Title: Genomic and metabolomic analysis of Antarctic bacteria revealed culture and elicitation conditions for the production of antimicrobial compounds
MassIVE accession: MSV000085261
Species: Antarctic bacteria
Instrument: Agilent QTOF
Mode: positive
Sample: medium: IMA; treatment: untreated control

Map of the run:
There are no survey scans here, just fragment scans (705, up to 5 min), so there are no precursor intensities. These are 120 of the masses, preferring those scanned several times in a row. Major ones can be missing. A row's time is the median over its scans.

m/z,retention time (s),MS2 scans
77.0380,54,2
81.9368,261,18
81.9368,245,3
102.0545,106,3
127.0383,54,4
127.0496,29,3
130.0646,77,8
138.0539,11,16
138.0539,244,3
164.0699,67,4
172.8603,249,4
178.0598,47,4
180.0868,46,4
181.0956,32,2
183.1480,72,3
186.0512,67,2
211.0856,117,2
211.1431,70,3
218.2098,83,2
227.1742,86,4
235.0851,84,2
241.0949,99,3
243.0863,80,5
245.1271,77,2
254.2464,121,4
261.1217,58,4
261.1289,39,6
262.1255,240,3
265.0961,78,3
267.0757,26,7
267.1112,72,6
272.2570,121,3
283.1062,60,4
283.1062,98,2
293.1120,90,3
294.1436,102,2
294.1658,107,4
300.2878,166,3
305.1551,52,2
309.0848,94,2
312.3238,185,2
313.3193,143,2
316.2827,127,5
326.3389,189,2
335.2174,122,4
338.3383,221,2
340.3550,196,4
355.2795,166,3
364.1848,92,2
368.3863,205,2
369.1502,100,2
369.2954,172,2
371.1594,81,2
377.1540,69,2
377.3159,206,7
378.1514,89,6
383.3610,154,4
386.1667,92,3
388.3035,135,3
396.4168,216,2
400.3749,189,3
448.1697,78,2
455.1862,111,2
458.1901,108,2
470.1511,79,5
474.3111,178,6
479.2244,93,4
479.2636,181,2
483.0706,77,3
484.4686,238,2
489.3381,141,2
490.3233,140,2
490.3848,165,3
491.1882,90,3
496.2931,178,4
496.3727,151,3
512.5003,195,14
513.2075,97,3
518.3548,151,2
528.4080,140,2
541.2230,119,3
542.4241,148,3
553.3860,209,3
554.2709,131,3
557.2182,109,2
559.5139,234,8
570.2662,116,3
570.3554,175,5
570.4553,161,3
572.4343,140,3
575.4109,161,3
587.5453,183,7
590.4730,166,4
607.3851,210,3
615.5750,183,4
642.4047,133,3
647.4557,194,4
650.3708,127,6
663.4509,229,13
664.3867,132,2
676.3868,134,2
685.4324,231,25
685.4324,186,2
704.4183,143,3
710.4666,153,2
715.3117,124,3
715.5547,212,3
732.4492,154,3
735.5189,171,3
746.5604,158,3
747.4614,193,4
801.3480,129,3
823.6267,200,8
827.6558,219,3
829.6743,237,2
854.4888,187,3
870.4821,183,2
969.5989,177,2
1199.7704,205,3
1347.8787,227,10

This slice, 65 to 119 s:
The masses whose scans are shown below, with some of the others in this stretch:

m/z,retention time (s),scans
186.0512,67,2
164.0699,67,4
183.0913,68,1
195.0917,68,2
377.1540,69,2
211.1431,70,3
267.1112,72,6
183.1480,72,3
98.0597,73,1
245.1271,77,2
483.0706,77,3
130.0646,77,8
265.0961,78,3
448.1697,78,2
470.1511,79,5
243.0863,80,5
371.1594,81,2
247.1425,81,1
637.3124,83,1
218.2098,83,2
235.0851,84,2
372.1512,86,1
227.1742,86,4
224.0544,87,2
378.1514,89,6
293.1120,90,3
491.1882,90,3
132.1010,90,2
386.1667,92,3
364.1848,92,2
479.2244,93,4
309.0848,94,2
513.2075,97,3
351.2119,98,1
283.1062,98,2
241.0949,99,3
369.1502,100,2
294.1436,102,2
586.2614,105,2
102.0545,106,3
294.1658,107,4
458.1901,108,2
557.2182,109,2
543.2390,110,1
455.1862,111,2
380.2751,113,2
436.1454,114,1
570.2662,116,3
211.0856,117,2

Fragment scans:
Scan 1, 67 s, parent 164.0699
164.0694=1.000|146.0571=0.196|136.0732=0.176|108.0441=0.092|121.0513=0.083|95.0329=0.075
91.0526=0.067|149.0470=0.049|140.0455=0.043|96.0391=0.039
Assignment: Likely formula C9H9NO2 ([M+H]+, ion C9H10NO2+).

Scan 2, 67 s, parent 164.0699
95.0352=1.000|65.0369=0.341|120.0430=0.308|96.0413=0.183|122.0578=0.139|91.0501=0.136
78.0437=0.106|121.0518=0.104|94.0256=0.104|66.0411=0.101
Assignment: Likely formula C9H9NO2 ([M+H]+, ion C9H10NO2+).
Peak assignments: 65.0369 C5H5+ (C4H5NO2 lost) | 120.0430 C7H6NO+ (C2H4O lost)

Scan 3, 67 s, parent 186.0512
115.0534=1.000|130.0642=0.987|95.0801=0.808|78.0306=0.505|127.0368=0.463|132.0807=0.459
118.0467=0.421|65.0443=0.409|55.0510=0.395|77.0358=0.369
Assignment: Comes out with scan 1, and together they fit one molecule, C9H9NO2, as [M+H]+ there and [M+Na]+ here. The ion is then C9H9NNaO2+.

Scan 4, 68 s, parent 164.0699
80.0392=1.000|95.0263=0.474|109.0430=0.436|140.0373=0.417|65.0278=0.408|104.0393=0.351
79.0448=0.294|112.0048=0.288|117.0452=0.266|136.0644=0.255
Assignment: The ion is C9H10NO2+. A better scan would help confirm this. Some main peaks are unassigned, so the spectrum may be mixed.

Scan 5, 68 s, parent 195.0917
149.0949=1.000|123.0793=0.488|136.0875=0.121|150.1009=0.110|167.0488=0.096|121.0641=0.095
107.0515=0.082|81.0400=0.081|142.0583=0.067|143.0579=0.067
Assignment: The ion is C13H11N2+. A better scan would help confirm this. Some main peaks are unassigned, so the spectrum may be mixed.

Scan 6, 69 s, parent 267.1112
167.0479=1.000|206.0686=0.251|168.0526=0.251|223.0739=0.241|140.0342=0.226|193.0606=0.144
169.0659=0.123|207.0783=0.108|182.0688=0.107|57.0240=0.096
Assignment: Best ion formula, uncertain: C16H15N2O2+.
Peak assignments: 167.0479 C12H7O+ | 169.0659 C12H9O+ (C4H6N2O lost) | 207.0783 C15H11O+ (CH4N2O lost) | 223.0739 C15H11O2+ (CH4N2 lost)

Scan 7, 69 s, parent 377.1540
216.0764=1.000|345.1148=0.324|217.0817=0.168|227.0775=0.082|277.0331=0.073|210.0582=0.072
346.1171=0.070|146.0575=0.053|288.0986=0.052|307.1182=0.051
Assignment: Candidate ion formulas, none certain: C15H25N2O9+ 0.15.

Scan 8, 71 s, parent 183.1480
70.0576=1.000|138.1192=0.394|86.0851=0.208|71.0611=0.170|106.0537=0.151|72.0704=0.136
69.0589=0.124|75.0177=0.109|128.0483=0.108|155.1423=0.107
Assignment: The ion is C10H19N2O+. A better scan would help confirm this. Some main peaks are unassigned, so the spectrum may be mixed.

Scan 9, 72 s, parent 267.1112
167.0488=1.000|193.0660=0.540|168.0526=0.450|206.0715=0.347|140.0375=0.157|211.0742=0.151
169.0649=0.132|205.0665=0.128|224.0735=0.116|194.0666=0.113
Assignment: Best ion formula, uncertain: C16H15N2O2+.
Peak assignments: 167.0488 C12H7O+ | 169.0649 C12H9O+ (C4H6N2O lost) | 193.0660 C14H9O+ (C2H6N2O lost) | 211.0742 C14H11O2+ (C2H4N2 lost)

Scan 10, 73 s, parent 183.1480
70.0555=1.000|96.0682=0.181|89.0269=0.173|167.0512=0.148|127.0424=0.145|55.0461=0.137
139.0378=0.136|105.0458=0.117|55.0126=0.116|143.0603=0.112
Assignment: Best ion formula, uncertain: C10H19N2O+. A better scan would help confirm this. Some main peaks are unassigned, so the spectrum may be mixed.

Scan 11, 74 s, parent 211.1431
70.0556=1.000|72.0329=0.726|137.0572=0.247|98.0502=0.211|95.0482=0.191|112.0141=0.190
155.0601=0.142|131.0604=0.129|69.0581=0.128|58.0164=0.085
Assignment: Best ion formula, uncertain: C11H19N2O2+. Some main peaks are unassigned, so the spectrum may be mixed.

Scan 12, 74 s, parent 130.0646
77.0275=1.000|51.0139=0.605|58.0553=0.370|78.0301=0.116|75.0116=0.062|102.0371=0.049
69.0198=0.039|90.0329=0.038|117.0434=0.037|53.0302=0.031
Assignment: The ion is C9H8N+. A better scan would help confirm this. Some main peaks are unassigned, so the spectrum may be mixed.

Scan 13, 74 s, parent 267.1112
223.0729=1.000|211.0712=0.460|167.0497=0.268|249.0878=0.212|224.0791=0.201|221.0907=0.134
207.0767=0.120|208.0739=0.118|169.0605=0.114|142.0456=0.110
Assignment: Likely formula C16H14N2O2 ([M+H]+, ion C16H15N2O2+). A better scan would help confirm this.
Peak assignments: 167.0497 C12H7O+ | 208.0739 C14H10NO+ (C2H5NO lost) | 223.0729 C15H11O2+ (CH4N2 lost)

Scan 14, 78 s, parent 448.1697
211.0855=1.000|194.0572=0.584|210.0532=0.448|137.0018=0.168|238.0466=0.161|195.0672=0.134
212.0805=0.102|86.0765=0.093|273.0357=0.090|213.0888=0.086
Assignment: Likely formula C21H25N3O8 ([M+H]+, ion C21H26N3O8+). A better scan would help confirm this.
Structure candidates for C21H25N3O8 [M+H]+, most likely first: Serratiochelin B, CC(O)C(NC(=O)c1cccc(O)c1O)C(=O)NCCCNC(=O)c1cccc(O)c1O: 0.35 | Serratiochelin C, CC(OC(=O)c1cccc(O)c1O)C(N)C(=O)NCCCNC(=O)c1cccc(O)c1O: 0.24 | not listed: 0.41
Peak assignments: 210.0532 C13H8NO2+ | 211.0855 C13H11N2O+ | 212.0805 C12H10N3O+

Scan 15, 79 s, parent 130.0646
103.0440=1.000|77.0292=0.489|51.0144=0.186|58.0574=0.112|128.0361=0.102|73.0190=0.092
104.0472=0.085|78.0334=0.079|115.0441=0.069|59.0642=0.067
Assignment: The ion is C9H8N+. A better scan would help confirm this.

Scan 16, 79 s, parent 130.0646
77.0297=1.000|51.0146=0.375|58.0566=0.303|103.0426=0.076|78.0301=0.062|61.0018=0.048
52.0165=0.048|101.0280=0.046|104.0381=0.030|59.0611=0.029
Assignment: The ion is C9H8N+. A better scan would help confirm this. Some main peaks are unassigned, so the spectrum may be mixed.

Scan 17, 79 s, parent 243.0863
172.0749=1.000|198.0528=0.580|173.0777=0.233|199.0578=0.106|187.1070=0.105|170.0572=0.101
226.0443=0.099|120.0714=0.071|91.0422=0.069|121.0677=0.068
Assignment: Tentatively lumichrome, Cc1cc2nc3[nH]c(=O)[nH]c(=O)c3nc2cc1C (C12H10N4O2, [M+H]+). A better scan would help confirm this.
Structure candidates for C12H10N4O2 [M+H]+, most likely first: lumichrome, Cc1cc2nc3[nH]c(=O)[nH]c(=O)c3nc2cc1C: 0.54 | not listed: 0.46
Peak assignments: 172.0749 C11H10NO+ (CHN3O lost)

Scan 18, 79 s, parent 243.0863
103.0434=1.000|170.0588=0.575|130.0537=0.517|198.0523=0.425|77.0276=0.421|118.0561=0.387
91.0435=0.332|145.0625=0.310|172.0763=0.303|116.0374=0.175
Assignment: The ion is C12H11N4O2+. A better scan would help confirm this.
Peak assignments: 170.0588 C11H8NO+ (CH3N3O lost) | 172.0763 C11H10NO+ (CHN3O lost)

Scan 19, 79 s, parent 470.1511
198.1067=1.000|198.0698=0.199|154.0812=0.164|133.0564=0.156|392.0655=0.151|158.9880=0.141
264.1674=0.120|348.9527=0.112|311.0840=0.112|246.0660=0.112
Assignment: Comes out with scan 14, and the two masses fit one molecule, C21H25N3O8, as [M+H]+ there and [M+Na]+ here. The ion is then C21H25N3NaO8+.
Peak assignments: 154.0812 C3H12N3O4+ | 198.0698 C4H12N3O6+ | 198.1067 C5H16N3O5+ | 246.0660 C15H8N3O+

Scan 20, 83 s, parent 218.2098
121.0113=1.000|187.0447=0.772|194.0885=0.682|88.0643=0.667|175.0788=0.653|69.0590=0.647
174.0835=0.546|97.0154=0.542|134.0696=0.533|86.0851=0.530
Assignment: The ion is C12H28NO2+. A better scan would help confirm this. Some main peaks are unassigned, so the spectrum may be mixed.

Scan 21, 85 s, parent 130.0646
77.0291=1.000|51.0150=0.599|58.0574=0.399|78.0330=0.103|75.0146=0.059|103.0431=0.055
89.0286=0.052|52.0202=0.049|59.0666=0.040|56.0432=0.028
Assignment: The ion is C9H8N+. A better scan would help confirm this. Some main peaks are unassigned, so the spectrum may be mixed.

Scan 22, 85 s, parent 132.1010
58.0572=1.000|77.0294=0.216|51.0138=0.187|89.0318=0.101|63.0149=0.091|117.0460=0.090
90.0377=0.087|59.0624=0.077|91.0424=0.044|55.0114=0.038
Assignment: Best ion formula, uncertain: C6H14NO2+. A better scan would help confirm this. Some main peaks are unassigned, so the spectrum may be mixed.

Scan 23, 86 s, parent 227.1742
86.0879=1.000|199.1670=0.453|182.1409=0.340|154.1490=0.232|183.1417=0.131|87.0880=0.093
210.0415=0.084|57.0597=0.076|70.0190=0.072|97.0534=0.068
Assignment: Best ion formula, uncertain: C12H23N2O2+. A better scan would help confirm this.

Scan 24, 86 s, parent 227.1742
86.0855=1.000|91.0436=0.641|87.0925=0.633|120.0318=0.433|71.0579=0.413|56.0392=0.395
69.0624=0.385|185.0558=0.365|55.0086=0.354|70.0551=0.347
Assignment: Best ion formula, uncertain: C12H23N2O2+. A better scan would help confirm this. Some main peaks are unassigned, so the spectrum may be mixed.

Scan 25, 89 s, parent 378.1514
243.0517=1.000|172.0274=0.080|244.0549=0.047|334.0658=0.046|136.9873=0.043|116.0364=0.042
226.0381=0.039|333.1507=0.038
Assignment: No confident match or formula.

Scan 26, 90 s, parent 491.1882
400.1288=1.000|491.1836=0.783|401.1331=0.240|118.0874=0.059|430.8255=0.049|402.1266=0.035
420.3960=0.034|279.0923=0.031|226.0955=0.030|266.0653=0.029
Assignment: Mass differences fit C3H9NO2 to 400.1288. By mass alone: 118.0874 C5H12NO2+.

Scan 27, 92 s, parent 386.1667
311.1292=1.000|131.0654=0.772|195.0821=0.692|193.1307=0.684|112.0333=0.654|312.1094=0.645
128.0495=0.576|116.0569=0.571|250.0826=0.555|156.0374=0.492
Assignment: By mass alone: 128.0495 C9H6N+.

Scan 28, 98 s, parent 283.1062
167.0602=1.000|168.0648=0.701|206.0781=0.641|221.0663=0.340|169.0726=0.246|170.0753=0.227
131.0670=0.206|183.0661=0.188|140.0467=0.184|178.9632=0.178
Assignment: Best ion formula, uncertain: C16H15N2O3+.
Peak assignments: 167.0602 C11H7N2+ | 168.0648 C8H10NO3+

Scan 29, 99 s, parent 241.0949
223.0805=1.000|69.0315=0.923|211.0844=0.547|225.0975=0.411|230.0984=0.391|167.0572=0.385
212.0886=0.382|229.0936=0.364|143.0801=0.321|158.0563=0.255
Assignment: Best ion formula, uncertain: C14H13N2O2+. A better scan would help confirm this. Some main peaks are unassigned, so the spectrum may be mixed.

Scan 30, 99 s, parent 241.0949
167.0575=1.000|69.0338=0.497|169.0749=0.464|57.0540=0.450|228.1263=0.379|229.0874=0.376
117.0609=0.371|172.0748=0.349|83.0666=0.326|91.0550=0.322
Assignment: Best ion formula, uncertain: C14H13N2O2+. A better scan would help confirm this. Some main peaks are unassigned, so the spectrum may be mixed.

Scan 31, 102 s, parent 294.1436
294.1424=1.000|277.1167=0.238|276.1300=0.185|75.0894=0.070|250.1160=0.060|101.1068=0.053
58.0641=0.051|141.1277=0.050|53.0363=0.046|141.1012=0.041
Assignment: Best ion formula, uncertain: C14H20N3O4+.
Peak assignments: 58.0641 C3H8N+ | 101.1068 C5H13N2+ | 141.1012 C7H13N2O+ | 141.1277 C9H17O+ | 250.1160 C12H16N3O3+ (C2H4O lost) | 277.1167 C14H17N2O4+ (NH3 lost) | 294.1424 precursor

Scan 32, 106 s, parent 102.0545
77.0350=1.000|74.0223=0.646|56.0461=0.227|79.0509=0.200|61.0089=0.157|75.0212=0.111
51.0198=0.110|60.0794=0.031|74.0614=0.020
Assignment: The ion is C4H8NO2+. A better scan would help confirm this. Some main peaks are unassigned, so the spectrum may be mixed.

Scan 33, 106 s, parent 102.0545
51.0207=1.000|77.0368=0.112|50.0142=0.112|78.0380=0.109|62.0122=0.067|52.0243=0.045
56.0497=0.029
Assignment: The ion is C4H8NO2+. A better scan would help confirm this. Some main peaks are unassigned, so the spectrum may be mixed.

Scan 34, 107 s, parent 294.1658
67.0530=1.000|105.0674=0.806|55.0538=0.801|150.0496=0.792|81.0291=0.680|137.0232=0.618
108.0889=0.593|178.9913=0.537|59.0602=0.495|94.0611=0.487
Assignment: By mass alone: 59.0602 C2H7N2+, 55.0538 C4H7+.

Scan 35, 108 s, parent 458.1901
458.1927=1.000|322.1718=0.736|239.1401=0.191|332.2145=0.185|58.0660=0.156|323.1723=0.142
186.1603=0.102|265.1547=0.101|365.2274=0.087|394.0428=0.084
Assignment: Best ion formula, uncertain: C23H28N3O7+.

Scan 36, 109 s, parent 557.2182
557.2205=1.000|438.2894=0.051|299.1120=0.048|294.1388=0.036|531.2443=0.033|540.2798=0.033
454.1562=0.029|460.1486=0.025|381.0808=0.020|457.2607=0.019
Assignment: The ion is C24H38NaO13+. A better scan would help confirm this.

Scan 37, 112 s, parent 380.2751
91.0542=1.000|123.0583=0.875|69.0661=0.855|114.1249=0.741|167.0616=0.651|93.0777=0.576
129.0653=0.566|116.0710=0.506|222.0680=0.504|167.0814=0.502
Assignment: By mass alone: 116.0710 C5H10NO2+, 91.0542 C7H7+. Possible markers: 91.0542 (benzyl or tropylium).

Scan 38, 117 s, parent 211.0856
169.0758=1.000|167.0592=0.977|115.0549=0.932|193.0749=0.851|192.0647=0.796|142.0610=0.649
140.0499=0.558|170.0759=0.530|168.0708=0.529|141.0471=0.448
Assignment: Likely formula C13H10N2O ([M+H]+, ion C13H11N2O+).
Peak assignments: 115.0549 C9H7+ (C4H4N2O lost) | 140.0499 C10H6N+ (C3H5NO lost) | 167.0592 C11H7N2+ (C2H4O lost) | 169.0758 C11H9N2+ (C2H2O lost) | 193.0749 C13H9N2+ (H2O lost)

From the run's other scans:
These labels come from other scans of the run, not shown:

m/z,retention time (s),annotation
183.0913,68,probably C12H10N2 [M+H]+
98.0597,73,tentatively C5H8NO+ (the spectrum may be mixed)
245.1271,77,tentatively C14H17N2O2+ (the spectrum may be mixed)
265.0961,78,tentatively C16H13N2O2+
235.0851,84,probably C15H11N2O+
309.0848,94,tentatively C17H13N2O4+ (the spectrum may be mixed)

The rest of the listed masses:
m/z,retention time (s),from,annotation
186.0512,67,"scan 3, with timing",probably [M+Na]+ of the molecule that gives 164.0699 (C9H9NO2)
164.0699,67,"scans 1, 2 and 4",probably C9H9NO2 [M+H]+
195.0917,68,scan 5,probably C13H11N2+ (the spectrum may be mixed)
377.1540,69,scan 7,unlabelled
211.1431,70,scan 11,tentatively C11H19N2O2+ (the spectrum may be mixed)
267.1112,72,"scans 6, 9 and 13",probably C16H14N2O2 [M+H]+
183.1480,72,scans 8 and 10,probably C10H19N2O+ (the spectrum may be mixed)
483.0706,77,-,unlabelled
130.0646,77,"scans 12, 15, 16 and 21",probably C9H8N+ (the spectrum may be mixed)
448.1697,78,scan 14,probably C21H25N3O8 [M+H]+
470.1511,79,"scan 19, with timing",probably [M+Na]+ of the molecule that gives 448.1697 (C21H25N3O8)
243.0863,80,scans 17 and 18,"tentatively lumichrome, C12H10N4O2 [M+H]+"
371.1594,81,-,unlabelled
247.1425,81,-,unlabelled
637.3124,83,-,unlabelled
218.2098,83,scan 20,probably C12H28NO2+ (the spectrum may be mixed)
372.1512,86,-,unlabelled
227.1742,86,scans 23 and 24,tentatively C12H23N2O2+
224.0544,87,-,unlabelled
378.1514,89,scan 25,unlabelled
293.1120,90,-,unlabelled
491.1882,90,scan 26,unlabelled
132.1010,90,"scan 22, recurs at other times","tentatively C6H14NO2+ (the spectrum may be mixed) (perhaps background, or a peak's tail)"
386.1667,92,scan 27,unlabelled
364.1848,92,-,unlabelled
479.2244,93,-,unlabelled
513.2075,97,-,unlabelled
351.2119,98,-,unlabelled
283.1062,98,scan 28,tentatively C16H15N2O3+
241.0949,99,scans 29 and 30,tentatively C14H13N2O2+ (the spectrum may be mixed)
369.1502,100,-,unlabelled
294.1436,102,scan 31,tentatively C14H20N3O4+
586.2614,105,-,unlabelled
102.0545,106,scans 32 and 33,probably C4H8NO2+ (the spectrum may be mixed)
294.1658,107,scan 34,unlabelled
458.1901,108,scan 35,tentatively C23H28N3O7+
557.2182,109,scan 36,probably C24H38NaO13+
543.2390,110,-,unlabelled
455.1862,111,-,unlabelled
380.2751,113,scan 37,unlabelled
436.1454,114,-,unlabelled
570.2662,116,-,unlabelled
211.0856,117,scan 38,probably C13H10N2O [M+H]+

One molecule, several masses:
- At 67 s, 2 masses probably come from one molecule, C9H9NO2: 164.0699 [M+H]+ and 186.0512 [M+Na]+.
- At 78 s, 2 masses probably come from one molecule, C21H25N3O8: 448.1697 [M+H]+ and 470.1511 [M+Na]+.